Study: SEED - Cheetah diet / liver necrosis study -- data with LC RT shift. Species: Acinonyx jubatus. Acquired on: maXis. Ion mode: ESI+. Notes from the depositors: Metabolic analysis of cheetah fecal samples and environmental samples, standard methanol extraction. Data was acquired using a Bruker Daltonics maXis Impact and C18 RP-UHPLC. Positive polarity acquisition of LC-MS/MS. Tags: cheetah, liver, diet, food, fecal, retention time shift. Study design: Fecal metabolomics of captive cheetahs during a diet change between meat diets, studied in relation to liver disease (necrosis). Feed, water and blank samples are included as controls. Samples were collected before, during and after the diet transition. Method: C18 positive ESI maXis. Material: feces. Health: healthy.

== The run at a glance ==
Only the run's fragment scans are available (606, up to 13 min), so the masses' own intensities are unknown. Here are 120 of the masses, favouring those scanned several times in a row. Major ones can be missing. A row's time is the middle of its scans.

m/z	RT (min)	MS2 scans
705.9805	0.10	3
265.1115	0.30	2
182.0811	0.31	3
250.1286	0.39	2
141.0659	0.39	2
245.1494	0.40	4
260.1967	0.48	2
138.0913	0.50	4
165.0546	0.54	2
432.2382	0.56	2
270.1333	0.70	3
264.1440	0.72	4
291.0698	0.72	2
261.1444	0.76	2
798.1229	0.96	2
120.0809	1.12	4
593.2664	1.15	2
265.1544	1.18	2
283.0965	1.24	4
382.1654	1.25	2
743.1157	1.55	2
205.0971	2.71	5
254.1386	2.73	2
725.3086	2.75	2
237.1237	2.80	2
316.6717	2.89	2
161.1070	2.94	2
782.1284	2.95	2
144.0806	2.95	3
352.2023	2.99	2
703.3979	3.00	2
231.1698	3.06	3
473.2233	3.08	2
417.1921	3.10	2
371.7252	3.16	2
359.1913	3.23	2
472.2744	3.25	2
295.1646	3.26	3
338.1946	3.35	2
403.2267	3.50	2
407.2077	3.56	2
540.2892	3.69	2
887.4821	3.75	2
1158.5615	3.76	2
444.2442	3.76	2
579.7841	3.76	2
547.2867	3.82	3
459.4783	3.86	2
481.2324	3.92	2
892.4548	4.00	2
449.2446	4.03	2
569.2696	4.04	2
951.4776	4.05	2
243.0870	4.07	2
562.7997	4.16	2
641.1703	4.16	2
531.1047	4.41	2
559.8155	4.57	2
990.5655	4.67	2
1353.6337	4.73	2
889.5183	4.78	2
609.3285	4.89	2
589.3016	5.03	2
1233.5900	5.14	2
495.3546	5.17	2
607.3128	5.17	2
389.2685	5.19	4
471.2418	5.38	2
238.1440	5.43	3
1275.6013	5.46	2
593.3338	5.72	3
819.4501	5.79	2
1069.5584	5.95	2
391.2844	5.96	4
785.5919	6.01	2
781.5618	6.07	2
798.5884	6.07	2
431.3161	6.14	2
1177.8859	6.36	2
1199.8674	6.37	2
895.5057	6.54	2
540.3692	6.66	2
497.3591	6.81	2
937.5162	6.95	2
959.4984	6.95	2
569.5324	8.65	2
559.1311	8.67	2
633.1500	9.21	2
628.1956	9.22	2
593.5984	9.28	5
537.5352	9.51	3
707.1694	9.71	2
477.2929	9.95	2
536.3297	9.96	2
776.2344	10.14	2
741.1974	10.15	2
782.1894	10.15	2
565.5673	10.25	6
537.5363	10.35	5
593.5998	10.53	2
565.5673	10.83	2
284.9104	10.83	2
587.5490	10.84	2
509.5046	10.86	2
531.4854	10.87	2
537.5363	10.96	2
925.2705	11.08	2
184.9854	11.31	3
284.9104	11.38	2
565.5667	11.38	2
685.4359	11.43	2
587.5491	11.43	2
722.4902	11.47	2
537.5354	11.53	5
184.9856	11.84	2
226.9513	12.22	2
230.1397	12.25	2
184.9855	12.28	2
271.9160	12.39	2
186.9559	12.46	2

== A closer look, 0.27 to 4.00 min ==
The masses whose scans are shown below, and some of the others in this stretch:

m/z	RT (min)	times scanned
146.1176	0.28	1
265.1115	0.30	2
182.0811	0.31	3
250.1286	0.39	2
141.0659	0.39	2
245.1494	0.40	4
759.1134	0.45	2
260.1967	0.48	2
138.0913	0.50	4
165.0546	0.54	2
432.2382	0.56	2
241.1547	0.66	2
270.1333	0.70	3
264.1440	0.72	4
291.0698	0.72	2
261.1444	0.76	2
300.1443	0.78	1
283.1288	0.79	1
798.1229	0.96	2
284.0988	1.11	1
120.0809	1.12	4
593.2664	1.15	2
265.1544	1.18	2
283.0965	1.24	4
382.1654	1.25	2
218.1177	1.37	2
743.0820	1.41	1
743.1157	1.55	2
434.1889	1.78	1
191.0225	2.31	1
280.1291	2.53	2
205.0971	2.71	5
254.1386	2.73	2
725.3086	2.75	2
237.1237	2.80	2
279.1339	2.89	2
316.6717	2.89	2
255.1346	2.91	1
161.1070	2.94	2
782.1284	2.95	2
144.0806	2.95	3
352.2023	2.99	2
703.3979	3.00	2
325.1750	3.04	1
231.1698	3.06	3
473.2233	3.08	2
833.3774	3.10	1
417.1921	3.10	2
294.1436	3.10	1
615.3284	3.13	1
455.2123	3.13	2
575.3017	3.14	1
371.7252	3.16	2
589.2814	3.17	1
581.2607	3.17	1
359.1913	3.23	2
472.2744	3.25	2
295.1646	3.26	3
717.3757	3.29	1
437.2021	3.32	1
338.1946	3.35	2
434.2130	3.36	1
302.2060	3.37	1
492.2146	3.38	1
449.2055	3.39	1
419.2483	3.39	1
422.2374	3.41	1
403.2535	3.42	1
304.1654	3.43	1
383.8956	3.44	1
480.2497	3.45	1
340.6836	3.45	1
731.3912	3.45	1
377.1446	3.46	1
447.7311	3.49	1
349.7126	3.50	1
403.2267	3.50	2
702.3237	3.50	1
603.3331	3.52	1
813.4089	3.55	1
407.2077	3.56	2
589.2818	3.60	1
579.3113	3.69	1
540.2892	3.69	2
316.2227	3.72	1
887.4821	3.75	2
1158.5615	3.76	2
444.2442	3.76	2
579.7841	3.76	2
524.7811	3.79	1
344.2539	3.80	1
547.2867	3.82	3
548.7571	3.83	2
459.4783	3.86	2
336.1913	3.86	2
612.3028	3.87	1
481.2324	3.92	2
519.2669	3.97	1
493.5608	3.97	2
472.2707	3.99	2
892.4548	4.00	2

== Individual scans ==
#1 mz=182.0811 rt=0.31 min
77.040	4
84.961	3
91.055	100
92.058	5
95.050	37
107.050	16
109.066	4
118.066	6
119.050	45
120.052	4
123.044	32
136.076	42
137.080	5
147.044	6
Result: Level 2: Tyrosine | C9H11NO3 | [M+H]+ | NC(Cc1ccc(O)cc1)C(=O)O.
Peak assignments:
- 147.044 = C9H7O2+ (loss of H2O + NH3)
- 136.076 = C8H10NO+ tyrosine immonium
- 123.044 = C7H7O2+ (loss of C2H5NO)
- 119.050 = C8H7O+ (loss of CH5NO2)
- 109.066 = C7H9O+ from *Cc1ccc(O)cc1
- 107.050 = C7H7O+ hydroxybenzyl
- 95.050 = C6H7O+ from *c1ccc(O)cc1
- 91.055 = C7H7+ benzyl/tropylium

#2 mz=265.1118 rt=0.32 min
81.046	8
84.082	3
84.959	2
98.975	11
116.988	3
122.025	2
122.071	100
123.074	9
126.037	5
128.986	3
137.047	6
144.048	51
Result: The ion is C12H17N4OS+. (p = 1.00).
Peak assignments:
- 144.048 = C6H10NOS+
- 126.037 = C6H8NS+
- 122.071 = C6H8N3+

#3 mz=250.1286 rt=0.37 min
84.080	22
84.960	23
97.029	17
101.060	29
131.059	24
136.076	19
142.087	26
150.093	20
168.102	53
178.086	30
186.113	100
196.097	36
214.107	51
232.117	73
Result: Likely formula C10H19NO6 ([M+H]+, ion C10H20NO6+). (p = 0.97).
Peak assignments:
- 232.117 = C10H18NO5+ (loss of H2O)
- 214.107 = C10H16NO4+ (loss of 2 H2O)
- 196.097 = C10H14NO3+ (loss of 3 H2O)
- 186.113 = C9H16NO3+ (loss of CH2O2 + H2O)
- 178.086 = C10H12NO2+
- 168.102 = C9H14NO2+
- 142.087 = C7H12NO2+
- 136.076 = C8H10NO+
- 101.060 = C5H9O2+
- 97.029 = C5H5O2+
- 84.080 = C5H10N+
Candidates for C10H19NO6 [M+H]+, with the chance of each:
- 0.06 O=C(O)CCCCNCC(=O)C(O)C(O)CO (in silico)
- 0.05 O=C(O)CCCCNCC1(O)OCC(O)C1O
- 0.89 other

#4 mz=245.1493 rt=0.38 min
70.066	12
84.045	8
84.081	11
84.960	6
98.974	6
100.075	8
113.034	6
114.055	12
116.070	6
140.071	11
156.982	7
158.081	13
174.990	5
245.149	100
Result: The ion is C11H21N2O4+. (p = 0.99).
Peak assignments:
- 245.149 = precursor
- 158.081 = C7H12NO3+ (loss of C4H9NO)
- 140.071 = C7H10NO2+
- 116.070 = C5H10NO2+
- 114.055 = C5H8NO2+
- 113.034 = C4H5N2O2+
- 100.075 = C5H10NO+
- 84.081 = C5H10N+
- 84.045 = C4H6NO+
- 70.066 = C4H8N+

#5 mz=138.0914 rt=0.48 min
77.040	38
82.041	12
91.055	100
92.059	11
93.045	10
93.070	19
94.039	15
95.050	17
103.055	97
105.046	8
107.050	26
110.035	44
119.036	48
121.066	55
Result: The ion is C8H12NO+. (p = 1.00). Class: Benzene and substituted derivatives.
Peak assignments:
- 121.066 = C8H9O+ (loss of NH3)
- 107.050 = C7H7O+ (loss of CH5N)
- 103.055 = C8H7+ (loss of H2O + NH3)
- 95.050 = C6H7O+ (loss of C2H5N)
- 93.070 = C7H9+ (loss of CH3NO)
- 91.055 = C7H7+ (loss of CH5NO)

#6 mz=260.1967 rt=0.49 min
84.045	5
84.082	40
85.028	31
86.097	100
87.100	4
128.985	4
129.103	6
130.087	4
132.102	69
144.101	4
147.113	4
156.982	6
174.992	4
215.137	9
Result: The ion is C12H26N3O3+. (p = 0.96).
Peak assignments:
- 147.113 = C6H15N2O2+
- 132.102 = C6H14NO2+
- 130.087 = C6H12NO2+
- 129.103 = C6H13N2O+
- 86.097 = C5H12N+
- 85.028 = C4H5O2+
- 84.045 = C4H6NO+

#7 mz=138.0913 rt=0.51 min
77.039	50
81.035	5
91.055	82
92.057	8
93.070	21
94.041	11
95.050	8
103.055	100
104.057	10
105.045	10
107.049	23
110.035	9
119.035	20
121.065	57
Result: Formula C8H11NO, ion [M+H]+. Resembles Tyramine (NCCc1ccc(O)cc1) but not peak for peak; possibly an isomer.
Peak assignments:
- 121.065 = C8H9O+ (loss of NH3)
- 103.055 = C8H7+ (loss of H2O + NH3)
- 95.050 = C6H7O+ (loss of C2H5N)
- 93.070 = C7H9+ (loss of CH3NO)
- 91.055 = C7H7+ (loss of CH5NO)
- 77.039 = C6H5+ (loss of C2H7NO)

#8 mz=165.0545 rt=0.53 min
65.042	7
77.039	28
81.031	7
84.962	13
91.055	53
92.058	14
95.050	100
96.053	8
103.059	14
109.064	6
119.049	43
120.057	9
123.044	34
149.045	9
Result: The ion is C9H9O3+. (p = 1.00).
Peak assignments:
- 123.044 = C7H7O2+ (loss of C2H2O)
- 119.049 = C8H7O+ (loss of CH2O2)
- 109.064 = C7H9O+ (loss of C2O2)
- 95.050 = C6H7O+ (loss of C3H2O2)
- 91.055 = C7H7+ (loss of C2H2O3)
- 77.039 = C6H5+ (loss of C3H4O3)

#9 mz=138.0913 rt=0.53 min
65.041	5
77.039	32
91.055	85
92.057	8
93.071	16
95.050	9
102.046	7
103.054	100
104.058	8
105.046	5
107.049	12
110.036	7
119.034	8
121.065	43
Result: Tentative: Tyramine (C8H11NO, [M+H]+), NCCc1ccc(O)cc1, or a close isomer.
Peak assignments:
- 121.065 = C8H9O+ (loss of NH3)
- 103.054 = C8H7+ (loss of H2O + NH3)
- 95.050 = C6H7O+ (loss of C2H5N)
- 91.055 = C7H7+ (loss of CH5NO)
- 77.039 = C6H5+ (loss of C2H7NO)

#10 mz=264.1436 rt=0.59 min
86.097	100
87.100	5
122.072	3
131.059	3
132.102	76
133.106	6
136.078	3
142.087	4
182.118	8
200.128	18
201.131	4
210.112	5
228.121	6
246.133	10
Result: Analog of 3-hydroxypentanoyl leucine (CCC(O)CC(=O)NC(CC(C)C)C(=O)O); mass difference +31.9898, +O2. So [M+H]+ of C11H21NO6. The scaffold is a hypothesis.
Peak assignments:
- 246.133 = C11H20NO5+ (loss of H2O)
- 200.128 = C10H18NO3+ (loss of CH2O2 + H2O)
- 132.102 = C6H14NO2+
- 86.097 = C5H12N+

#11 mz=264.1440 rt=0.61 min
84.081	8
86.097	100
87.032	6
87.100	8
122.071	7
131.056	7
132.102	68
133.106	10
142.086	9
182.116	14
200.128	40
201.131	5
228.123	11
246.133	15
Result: Likely formula C11H21NO6 ([M+H]+, ion C11H22NO6+). (p = 0.92). Class: Carboxylic acids and derivatives.
Peak assignments:
- 246.133 = C11H20NO5+ (loss of H2O)
- 228.123 = C11H18NO4+ (loss of 2 H2O)
- 200.128 = C10H18NO3+ (loss of CH2O2 + H2O)
- 142.086 = C7H12NO2+
- 132.102 = C6H14NO2+
- 86.097 = C5H12N+
- 84.081 = C5H10N+
Candidates for C11H21NO6 [M+H]+, with the chance of each:
- 0.08 CC(C)CC(NCC(=O)C(O)C(O)CO)C(=O)O
- 0.03 CC(C)CC(NC1OC(CO)C(O)C1O)C(=O)O (in silico)
- 0.03 CC(C)CC(NC(=O)CC(O)C(O)CO)C(=O)O (in silico)
- 0.86 other

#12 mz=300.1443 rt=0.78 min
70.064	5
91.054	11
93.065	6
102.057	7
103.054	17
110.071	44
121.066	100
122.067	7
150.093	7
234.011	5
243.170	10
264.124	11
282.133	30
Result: The ion is C14H22NO6+. A better scan would help confirm this.

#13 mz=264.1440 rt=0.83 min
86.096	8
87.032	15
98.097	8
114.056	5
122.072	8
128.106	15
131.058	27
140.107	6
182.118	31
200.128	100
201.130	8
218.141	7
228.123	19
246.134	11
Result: Likely formula C11H21NO6 ([M+H]+, ion C11H22NO6+). (p = 0.98).
Peak assignments:
- 246.134 = C11H20NO5+ (loss of H2O)
- 228.123 = C11H18NO4+ (loss of 2 H2O)
- 200.128 = C10H18NO3+ (loss of CH2O2 + H2O)
- 182.118 = C10H16NO2+
- 140.107 = C8H14NO+
- 128.106 = C7H14NO+
- 98.097 = C6H12N+
- 86.096 = C5H12N+
Candidates for C11H21NO6 [M+H]+, with the chance of each:
- 0.19 CC(C)CC(NCC(=O)C(O)C(O)CO)C(=O)O
- 0.16 CC(C)CC(NCC1(O)OCC(O)C1O)C(=O)O (in silico)
- 0.65 other

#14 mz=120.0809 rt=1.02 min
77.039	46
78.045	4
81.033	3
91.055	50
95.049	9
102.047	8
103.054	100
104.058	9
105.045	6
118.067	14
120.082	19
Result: The ion is C8H10N+. (p = 1.00).
Peak assignments:
- 120.082 = precursor
- 103.054 = C8H7+ (loss of NH3)
- 91.055 = C7H7+ (loss of CH3N)
- 77.039 = C6H5+ (loss of C2H5N)

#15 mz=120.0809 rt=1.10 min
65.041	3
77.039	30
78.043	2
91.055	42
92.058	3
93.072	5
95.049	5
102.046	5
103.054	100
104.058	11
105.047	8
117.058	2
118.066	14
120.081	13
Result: The ion is C8H10N+. (p = 1.00).
Peak assignments:
- 120.081 = precursor
- 103.054 = C8H7+ (loss of NH3)
- 91.055 = C7H7+ (loss of CH3N)
- 77.039 = C6H5+ (loss of C2H5N)

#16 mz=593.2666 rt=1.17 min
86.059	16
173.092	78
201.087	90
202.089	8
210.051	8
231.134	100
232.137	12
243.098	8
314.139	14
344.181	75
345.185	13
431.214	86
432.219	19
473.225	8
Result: Likely formula C24H40N4O13 ([M+H]+, ion C24H41N4O13+). (p = 0.93).
Peak assignments:
- 431.214 = C18H31N4O8+
- 344.181 = C15H26N3O6+
- 314.139 = C18H20NO4+
- 243.098 = C10H15N2O5+
- 231.134 = C10H19N2O4+
- 210.051 = C8H8N3O4+
- 201.087 = C8H13N2O4+
- 173.092 = C7H13N2O3+
Candidates for C24H40N4O13 [M+H]+, with the chance of each:
- 0.14 CC(C)C(NC(=O)C1CC(O)CN1C(=O)C1CC(O)CN1C(=O)C(N)COC1OC(CO)C(O)C(O)C1O)C(=O)O (in silico)
- 0.86 other

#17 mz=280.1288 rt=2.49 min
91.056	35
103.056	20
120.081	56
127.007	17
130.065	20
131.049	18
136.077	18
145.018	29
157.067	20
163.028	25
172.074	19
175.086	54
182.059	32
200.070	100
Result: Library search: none. Ranked ion formulas (unconfirmed): C13H18N3O4+, score 0.21. Fragments with one fitting formula: 130.065 C9H8N+, 120.081 C8H10N+. Commonly read as 130.065 (indole methylene), 120.081 (phenylalanine immonium), though other structures fit.

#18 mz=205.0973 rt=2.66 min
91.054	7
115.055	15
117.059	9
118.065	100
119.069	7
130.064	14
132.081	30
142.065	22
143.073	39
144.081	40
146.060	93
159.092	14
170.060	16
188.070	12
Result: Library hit: Tryptophan; C11H12N2O2; [M+H]+; c1ccc2[nH]cc(CC(N)C(=O)O)c2c1.
Peak assignments:
- 188.070 = C11H10NO2+ (loss of NH3)
- 170.060 = C11H8NO+ (loss of H2O + NH3)
- 159.092 = C10H11N2+ tryptophan immonium
- 146.060 = C9H8NO+ (loss of C2H5NO)
- 144.081 = C10H10N+ (loss of CH3NO2)
- 143.073 = C10H9N+•
- 142.065 = C10H8N+ (loss of CH5NO2)
- 132.081 = C9H10N+ from *Cc1c[nH]c2ccccc12
- 118.065 = C8H8N+ from *c1c[nH]c2ccccc12
- 115.055 = C9H7+ (loss of C2H6N2O2)
- 91.054 = C7H7+

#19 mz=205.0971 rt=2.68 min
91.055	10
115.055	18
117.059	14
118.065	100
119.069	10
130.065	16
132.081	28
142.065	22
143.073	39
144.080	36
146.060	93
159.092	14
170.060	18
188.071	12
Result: [M+H]+ of Tryptophan (C11H12N2O2); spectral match. NC(Cc1c[nH]c2ccccc12)C(=O)O.
Peak assignments:
- 188.071 = C11H10NO2+ (loss of NH3)
- 170.060 = C11H8NO+ (loss of H2O + NH3)
- 159.092 = C10H11N2+ tryptophan immonium
- 146.060 = C9H8NO+ (loss of C2H5NO)
- 144.080 = C10H10N+ (loss of CH3NO2)
- 143.073 = C10H9N+•
- 142.065 = C10H8N+ (loss of CH5NO2)
- 132.081 = C9H10N+ from *Cc1c[nH]c2ccccc12
- 130.065 = C9H8N+ indolylmethyl (quinolinium)
- 118.065 = C8H8N+ from *c1c[nH]c2ccccc12
- 115.055 = C9H7+ (loss of C2H6N2O2)
- 91.055 = C7H7+

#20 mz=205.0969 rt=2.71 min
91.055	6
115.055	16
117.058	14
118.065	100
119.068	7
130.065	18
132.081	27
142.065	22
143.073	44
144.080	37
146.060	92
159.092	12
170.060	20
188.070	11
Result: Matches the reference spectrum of Tryptophan. Formula C11H12N2O2, ion [M+H]+, structure NC(Cc1c[nH]c2ccccc12)C(=O)O.
Peak assignments:
- 188.070 = C11H10NO2+ (loss of NH3)
- 170.060 = C11H8NO+ (loss of H2O + NH3)
- 159.092 = C10H11N2+ tryptophan immonium
- 146.060 = C9H8NO+ (loss of C2H5NO)
- 144.080 = C10H10N+ (loss of CH3NO2)
- 143.073 = C10H9N+•
- 142.065 = C10H8N+ (loss of CH5NO2)
- 132.081 = C9H10N+ from *Cc1c[nH]c2ccccc12
- 130.065 = C9H8N+ indolylmethyl (quinolinium)
- 118.065 = C8H8N+ from *c1c[nH]c2ccccc12
- 117.058 = C8H7N+•
- 115.055 = C9H7+ (loss of C2H6N2O2)
- 91.055 = C7H7+

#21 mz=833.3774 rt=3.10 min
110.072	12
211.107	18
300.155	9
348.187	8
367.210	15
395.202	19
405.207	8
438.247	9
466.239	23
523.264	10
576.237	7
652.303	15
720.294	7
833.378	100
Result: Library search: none. No formula scored well.

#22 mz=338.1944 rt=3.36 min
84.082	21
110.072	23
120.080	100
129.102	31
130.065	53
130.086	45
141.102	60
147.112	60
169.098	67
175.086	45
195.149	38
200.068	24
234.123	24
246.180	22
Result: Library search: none. No formula scored well. Fragments with one fitting formula: 147.112 C6H15N2O2+, 130.086 C6H12NO2+, 130.065 C9H8N+, 120.080 C8H10N+. Commonly read as 130.065 (indole methylene), 120.080 (phenylalanine immonium), though other structures fit.

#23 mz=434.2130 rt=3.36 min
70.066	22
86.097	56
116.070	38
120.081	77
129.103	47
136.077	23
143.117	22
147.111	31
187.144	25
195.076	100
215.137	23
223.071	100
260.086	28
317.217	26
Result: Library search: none. No formula scored well. Fragments with one fitting formula: 136.077 C8H10NO+, 129.103 C6H13N2O+, 120.081 C8H10N+, 116.070 C5H10NO2+, 86.097 C5H12N+, 70.066 C4H8N+. Commonly read as 136.077 (tyrosine immonium), 120.081 (phenylalanine immonium), 86.097 (leucine or isoleucine immonium), though other structures fit.

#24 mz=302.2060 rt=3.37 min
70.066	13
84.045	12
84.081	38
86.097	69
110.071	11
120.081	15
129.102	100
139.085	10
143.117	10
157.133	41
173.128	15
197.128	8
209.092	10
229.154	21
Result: Likely formula C14H27N3O4 ([M+H]+, ion C14H28N3O4+). A better scan would help confirm this. (p = 0.73).
Peak assignments:
- 229.154 = C11H21N2O3+ (loss of C3H7NO)
- 197.128 = C10H17N2O2+
- 173.128 = C8H17N2O2+
- 143.117 = C7H15N2O+
- 129.102 = C6H13N2O+
- 120.081 = C8H10N+
- 110.071 = C5H8N3+
- 86.097 = C5H12N+
- 84.081 = C5H10N+
- 84.045 = C4H6NO+
- 70.066 = C4H8N+

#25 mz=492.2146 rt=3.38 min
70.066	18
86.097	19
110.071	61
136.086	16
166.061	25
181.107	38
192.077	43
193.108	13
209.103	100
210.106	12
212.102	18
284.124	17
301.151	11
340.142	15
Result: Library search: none. No formula scored well. Fragments with one fitting formula: 110.071 C5H8N3+, 86.097 C5H12N+, 70.066 C4H8N+. Commonly read as 110.071 (histidine immonium), 86.097 (leucine or isoleucine immonium), 70.066 (proline immonium), though other structures fit.

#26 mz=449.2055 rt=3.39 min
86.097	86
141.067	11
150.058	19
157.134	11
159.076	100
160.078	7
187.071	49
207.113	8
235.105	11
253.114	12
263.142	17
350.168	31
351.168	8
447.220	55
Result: Likely formula C18H32N4O7S ([M+H]+, ion C18H33N4O7S+). A better scan would help confirm this. (p = 0.86).
Peak assignments:
- 263.142 = C11H23N2O3S+
- 253.114 = C7H17N4O6+
- 207.113 = C11H15N2O2+
- 187.071 = C7H11N2O4+
- 159.076 = C6H11N2O3+
- 157.134 = C8H17N2O+
- 150.058 = C5H12NO2S+
- 141.067 = C6H9N2O2+
- 86.097 = C5H12N+

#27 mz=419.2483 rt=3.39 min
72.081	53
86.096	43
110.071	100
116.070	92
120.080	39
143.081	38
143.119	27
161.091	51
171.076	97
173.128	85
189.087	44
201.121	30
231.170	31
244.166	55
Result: Tentatively CC(C)CC(NC(=O)C(NC(=O)C(NC(=O)C(N)CO)C(C)O)C(C)C)C(=O)O or a related isomer (C18H34N4O7, [M+H]+). (p = 0.51).
Peak assignments:
- 244.166 = C11H22N3O3+
- 231.170 = C11H23N2O3+
- 189.087 = C7H13N2O4+
- 173.128 = C8H17N2O2+
- 171.076 = C7H11N2O3+
- 161.091 = C6H13N2O3+
- 143.119 = C7H15N2O+
- 143.081 = C6H11N2O2+
- 120.080 = C8H10N+
- 116.070 = C5H10NO2+
- 110.071 = C5H8N3+
- 86.096 = C5H12N+
- 72.081 = C4H10N+
Candidates for C18H34N4O7 [M+H]+, with the chance of each:
- 0.22 CC(C)CC(NC(=O)C(NC(=O)C(NC(=O)C(N)CO)C(C)O)C(C)C)C(=O)O
- 0.04 CCC(C)C(NC(=O)C(NC(=O)C(NC(=O)C(N)CO)C(C)O)C(C)C)C(=O)O (in silico)
- 0.74 other

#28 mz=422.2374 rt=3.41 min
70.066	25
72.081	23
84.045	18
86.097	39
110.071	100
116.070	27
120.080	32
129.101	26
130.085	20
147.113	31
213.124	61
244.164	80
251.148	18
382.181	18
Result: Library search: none. No formula scored well. Fragments with one fitting formula: 147.113 C6H15N2O2+, 120.080 C8H10N+, 116.070 C5H10NO2+, 86.097 C5H12N+, 84.045 C4H6NO+, 72.081 C4H10N+. Commonly read as 120.080 (phenylalanine immonium), 86.097 (leucine or isoleucine immonium), 84.045 (glutamate or glutamine fragment), though other structures fit.

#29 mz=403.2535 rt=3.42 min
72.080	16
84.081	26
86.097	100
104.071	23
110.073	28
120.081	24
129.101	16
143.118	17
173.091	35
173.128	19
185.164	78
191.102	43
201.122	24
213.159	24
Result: Ion formula probably C18H35N4O6+. (p = 0.52).
Peak assignments:
- 213.159 = C11H21N2O2+
- 191.102 = C7H15N2O4+
- 185.164 = C10H21N2O+
- 173.128 = C8H17N2O2+
- 173.091 = C7H13N2O3+
- 143.118 = C7H15N2O+
- 129.101 = C6H13N2O+
- 120.081 = C8H10N+
- 104.071 = C4H10NO2+
- 86.097 = C5H12N+
- 84.081 = C5H10N+
- 72.080 = C4H10N+

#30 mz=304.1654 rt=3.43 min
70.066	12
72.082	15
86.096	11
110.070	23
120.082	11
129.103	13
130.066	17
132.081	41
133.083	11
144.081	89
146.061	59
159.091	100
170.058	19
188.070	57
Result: The ion is C16H22N3O3+. (p = 0.99).
Peak assignments:
- 188.070 = C11H10NO2+
- 146.061 = C9H8NO+
- 144.081 = C10H10N+
- 132.081 = C9H10N+
- 130.066 = C9H8N+
- 120.082 = C8H10N+
- 110.070 = C5H8N3+
- 86.096 = C5H12N+
- 72.082 = C4H10N+
- 70.066 = C4H8N+

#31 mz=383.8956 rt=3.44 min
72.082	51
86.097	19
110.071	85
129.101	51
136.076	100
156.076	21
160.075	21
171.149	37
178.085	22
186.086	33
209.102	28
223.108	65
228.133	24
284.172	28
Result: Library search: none. No formula scored well. Fragments with one fitting formula: 110.071 C5H8N3+, 86.097 C5H12N+. Commonly read as 110.071 (histidine immonium), 86.097 (leucine or isoleucine immonium), though other structures fit.

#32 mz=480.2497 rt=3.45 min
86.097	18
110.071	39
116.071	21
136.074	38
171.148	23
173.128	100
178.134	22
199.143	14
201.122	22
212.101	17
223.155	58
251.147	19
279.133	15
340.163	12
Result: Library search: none. No formula scored well. Fragments with one fitting formula: 116.071 C5H10NO2+, 110.071 C5H8N3+, 86.097 C5H12N+. Commonly read as 110.071 (histidine immonium), 86.097 (leucine or isoleucine immonium), though other structures fit.

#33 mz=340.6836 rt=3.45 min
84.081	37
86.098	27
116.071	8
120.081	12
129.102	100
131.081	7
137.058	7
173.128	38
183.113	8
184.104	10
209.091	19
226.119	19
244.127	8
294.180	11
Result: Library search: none. No formula scored well. Fragments with one fitting formula: 131.081 C5H11N2O2+, 120.081 C8H10N+, 116.071 C5H10NO2+, 84.081 C5H10N+. Commonly read as 84.081 (lysine or pipecolate immonium), though other structures fit.

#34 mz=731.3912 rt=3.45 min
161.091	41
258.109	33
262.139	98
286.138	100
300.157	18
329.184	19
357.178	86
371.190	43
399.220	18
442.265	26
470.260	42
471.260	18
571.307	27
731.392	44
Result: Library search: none. No formula scored well. Fragments with one fitting formula: 161.091 C6H13N2O3+.

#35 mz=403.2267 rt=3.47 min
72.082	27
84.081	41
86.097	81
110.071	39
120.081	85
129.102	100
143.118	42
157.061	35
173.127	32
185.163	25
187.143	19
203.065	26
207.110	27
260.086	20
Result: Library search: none. No formula scored well. Fragments with one fitting formula: 157.061 C6H9N2O3+, 143.118 C7H15N2O+, 120.081 C8H10N+, 110.071 C5H8N3+, 86.097 C5H12N+, 84.081 C5H10N+. Commonly read as 120.081 (phenylalanine immonium), 110.071 (histidine immonium), 86.097 (leucine or isoleucine immonium), though other structures fit.

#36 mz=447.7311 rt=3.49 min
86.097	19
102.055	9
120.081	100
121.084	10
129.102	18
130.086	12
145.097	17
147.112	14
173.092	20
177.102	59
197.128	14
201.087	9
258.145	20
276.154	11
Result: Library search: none. No formula scored well. Fragments with one fitting formula: 147.112 C6H15N2O2+, 145.097 C6H13N2O2+, 129.102 C6H13N2O+, 120.081 C8H10N+, 102.055 C4H8NO2+, 86.097 C5H12N+. Commonly read as 120.081 (phenylalanine immonium), 86.097 (leucine or isoleucine immonium), though other structures fit.

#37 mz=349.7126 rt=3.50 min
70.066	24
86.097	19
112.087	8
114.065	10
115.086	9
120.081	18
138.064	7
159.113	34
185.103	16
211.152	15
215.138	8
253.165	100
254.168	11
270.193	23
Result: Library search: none. No formula scored well. Fragments with one fitting formula: 120.081 C8H10N+, 115.086 C5H11N2O+, 112.087 C5H10N3+, 86.097 C5H12N+. Commonly read as 120.081 (phenylalanine immonium), 86.097 (leucine or isoleucine immonium), though other structures fit.

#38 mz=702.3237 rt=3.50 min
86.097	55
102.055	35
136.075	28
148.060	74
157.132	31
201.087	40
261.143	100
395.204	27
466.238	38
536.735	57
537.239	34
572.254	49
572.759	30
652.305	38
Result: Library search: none. No formula scored well. Fragments with one fitting formula: 102.055 C4H8NO2+, 86.097 C5H12N+. Commonly read as 86.097 (leucine or isoleucine immonium), though other structures fit.

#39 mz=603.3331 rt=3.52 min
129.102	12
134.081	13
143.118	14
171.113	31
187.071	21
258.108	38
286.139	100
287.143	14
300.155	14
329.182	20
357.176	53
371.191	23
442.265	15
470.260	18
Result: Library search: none. No formula scored well. Fragments with one fitting formula: 134.081 C5H12NO3+.

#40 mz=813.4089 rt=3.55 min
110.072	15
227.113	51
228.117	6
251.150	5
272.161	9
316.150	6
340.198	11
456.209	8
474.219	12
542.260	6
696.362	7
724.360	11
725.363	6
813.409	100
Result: Likely formula C34H56N10O13 ([M+H]+, ion C34H57N10O13+). (p = 0.88).
Peak assignments:
- 813.409 = precursor
- 725.363 = C32H51N7O12+•
- 724.360 = C31H50N9O11+ (loss of C3H7NO2)
- 696.362 = C27H52N8O13+•
- 110.072 = C5H8N3+

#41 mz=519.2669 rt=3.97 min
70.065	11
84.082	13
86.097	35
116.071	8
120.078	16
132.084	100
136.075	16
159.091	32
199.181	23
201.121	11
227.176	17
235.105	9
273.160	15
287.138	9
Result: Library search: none. No formula scored well. Fragments with one fitting formula: 159.091 C10H11N2+, 116.071 C5H10NO2+, 86.097 C5H12N+, 84.082 C5H10N+, 70.065 C4H8N+. Commonly read as 159.091 (tryptophan immonium), 86.097 (leucine or isoleucine immonium), though other structures fit.

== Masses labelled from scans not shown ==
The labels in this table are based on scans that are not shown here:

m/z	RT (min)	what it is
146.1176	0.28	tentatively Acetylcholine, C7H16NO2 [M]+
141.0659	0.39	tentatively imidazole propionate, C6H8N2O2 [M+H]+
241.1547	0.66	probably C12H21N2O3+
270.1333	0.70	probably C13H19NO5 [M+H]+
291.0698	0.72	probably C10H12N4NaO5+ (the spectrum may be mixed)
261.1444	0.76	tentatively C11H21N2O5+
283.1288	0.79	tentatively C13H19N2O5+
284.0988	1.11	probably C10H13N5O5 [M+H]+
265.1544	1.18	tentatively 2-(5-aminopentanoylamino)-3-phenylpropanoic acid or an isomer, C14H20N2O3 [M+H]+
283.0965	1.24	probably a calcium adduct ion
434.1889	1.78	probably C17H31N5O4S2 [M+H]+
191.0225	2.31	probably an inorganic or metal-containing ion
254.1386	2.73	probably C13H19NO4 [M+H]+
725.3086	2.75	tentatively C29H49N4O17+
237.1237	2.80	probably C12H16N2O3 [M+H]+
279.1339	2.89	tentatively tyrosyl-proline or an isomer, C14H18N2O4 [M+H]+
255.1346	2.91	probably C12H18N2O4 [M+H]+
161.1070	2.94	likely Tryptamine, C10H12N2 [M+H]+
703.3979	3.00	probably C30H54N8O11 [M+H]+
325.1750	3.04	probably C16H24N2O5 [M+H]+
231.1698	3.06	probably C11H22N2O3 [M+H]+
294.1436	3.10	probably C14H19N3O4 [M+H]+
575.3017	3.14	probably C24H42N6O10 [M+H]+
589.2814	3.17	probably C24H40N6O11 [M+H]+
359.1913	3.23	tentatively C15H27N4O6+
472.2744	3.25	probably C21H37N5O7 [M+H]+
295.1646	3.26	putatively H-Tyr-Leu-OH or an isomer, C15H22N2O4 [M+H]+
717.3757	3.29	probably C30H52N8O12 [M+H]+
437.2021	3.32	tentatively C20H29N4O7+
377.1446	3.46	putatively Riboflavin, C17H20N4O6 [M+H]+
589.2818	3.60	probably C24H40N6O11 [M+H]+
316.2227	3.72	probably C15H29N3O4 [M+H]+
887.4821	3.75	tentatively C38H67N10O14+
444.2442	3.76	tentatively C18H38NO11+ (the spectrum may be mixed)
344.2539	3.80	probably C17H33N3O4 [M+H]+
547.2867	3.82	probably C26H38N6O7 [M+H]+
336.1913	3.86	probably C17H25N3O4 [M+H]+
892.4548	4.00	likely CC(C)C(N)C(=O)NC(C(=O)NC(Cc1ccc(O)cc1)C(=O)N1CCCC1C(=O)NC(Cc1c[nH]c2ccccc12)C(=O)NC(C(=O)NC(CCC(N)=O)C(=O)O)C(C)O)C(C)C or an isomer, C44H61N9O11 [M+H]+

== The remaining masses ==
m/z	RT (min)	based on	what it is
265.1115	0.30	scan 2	C12H17N4OS+
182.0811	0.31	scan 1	putatively Tyrosine, C9H11NO3 [M+H]+
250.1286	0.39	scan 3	probably C10H19NO6 [M+H]+
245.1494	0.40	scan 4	C11H21N2O4+
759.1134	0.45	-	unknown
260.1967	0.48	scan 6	C12H26N3O3+
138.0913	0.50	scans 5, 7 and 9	tentatively Tyramine or an isomer, C8H11NO [M+H]+
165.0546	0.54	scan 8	C9H9O3+
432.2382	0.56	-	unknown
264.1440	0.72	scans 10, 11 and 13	probably C11H21NO6 [M+H]+
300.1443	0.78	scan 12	probably C14H22NO6+
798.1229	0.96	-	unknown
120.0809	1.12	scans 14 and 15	C8H10N+
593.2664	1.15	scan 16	probably C24H40N4O13 [M+H]+
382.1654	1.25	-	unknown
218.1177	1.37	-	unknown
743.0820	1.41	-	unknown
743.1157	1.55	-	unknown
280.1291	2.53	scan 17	unknown
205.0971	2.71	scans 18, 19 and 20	putatively Tryptophan, C11H12N2O2 [M+H]+
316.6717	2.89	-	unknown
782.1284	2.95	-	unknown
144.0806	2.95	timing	probably [M+H-NH3]+ of the molecule that gives 161.1070 (likely Tryptamine)
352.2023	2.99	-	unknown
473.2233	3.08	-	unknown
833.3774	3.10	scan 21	unknown
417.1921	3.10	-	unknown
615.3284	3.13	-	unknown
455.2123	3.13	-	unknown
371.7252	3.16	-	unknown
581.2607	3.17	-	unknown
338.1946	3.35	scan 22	unknown
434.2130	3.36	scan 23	unknown
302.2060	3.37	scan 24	probably C14H27N3O4 [M+H]+
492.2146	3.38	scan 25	unknown
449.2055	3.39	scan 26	probably C18H32N4O7S [M+H]+
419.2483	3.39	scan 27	tentatively CC(C)CC(NC(=O)C(NC(=O)C(NC(=O)C(N)CO)C(C)O)C(C)C)C(=O)O or an isomer, C18H34N4O7 [M+H]+
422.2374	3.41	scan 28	unknown
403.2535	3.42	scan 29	tentatively C18H35N4O6+
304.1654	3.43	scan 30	C16H22N3O3+
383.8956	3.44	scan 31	unknown
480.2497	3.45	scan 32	unknown
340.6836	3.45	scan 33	unknown
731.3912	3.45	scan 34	unknown
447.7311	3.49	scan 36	unknown
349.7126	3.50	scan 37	unknown
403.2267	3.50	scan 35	unknown
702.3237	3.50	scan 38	unknown
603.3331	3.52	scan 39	unknown
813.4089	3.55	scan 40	probably C34H56N10O13 [M+H]+
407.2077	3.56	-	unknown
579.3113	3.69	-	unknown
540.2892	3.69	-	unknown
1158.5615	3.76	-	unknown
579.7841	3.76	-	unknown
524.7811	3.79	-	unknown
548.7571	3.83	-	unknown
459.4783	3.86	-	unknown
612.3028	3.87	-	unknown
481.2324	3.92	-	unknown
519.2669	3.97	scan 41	unknown
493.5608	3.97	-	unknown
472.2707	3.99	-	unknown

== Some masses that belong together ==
- At 2.94 min, 2 masses probably come from one molecule, likely Tryptamine (C10H12N2): 161.1070 [M+H]+ and 144.0806 [M+H-NH3]+.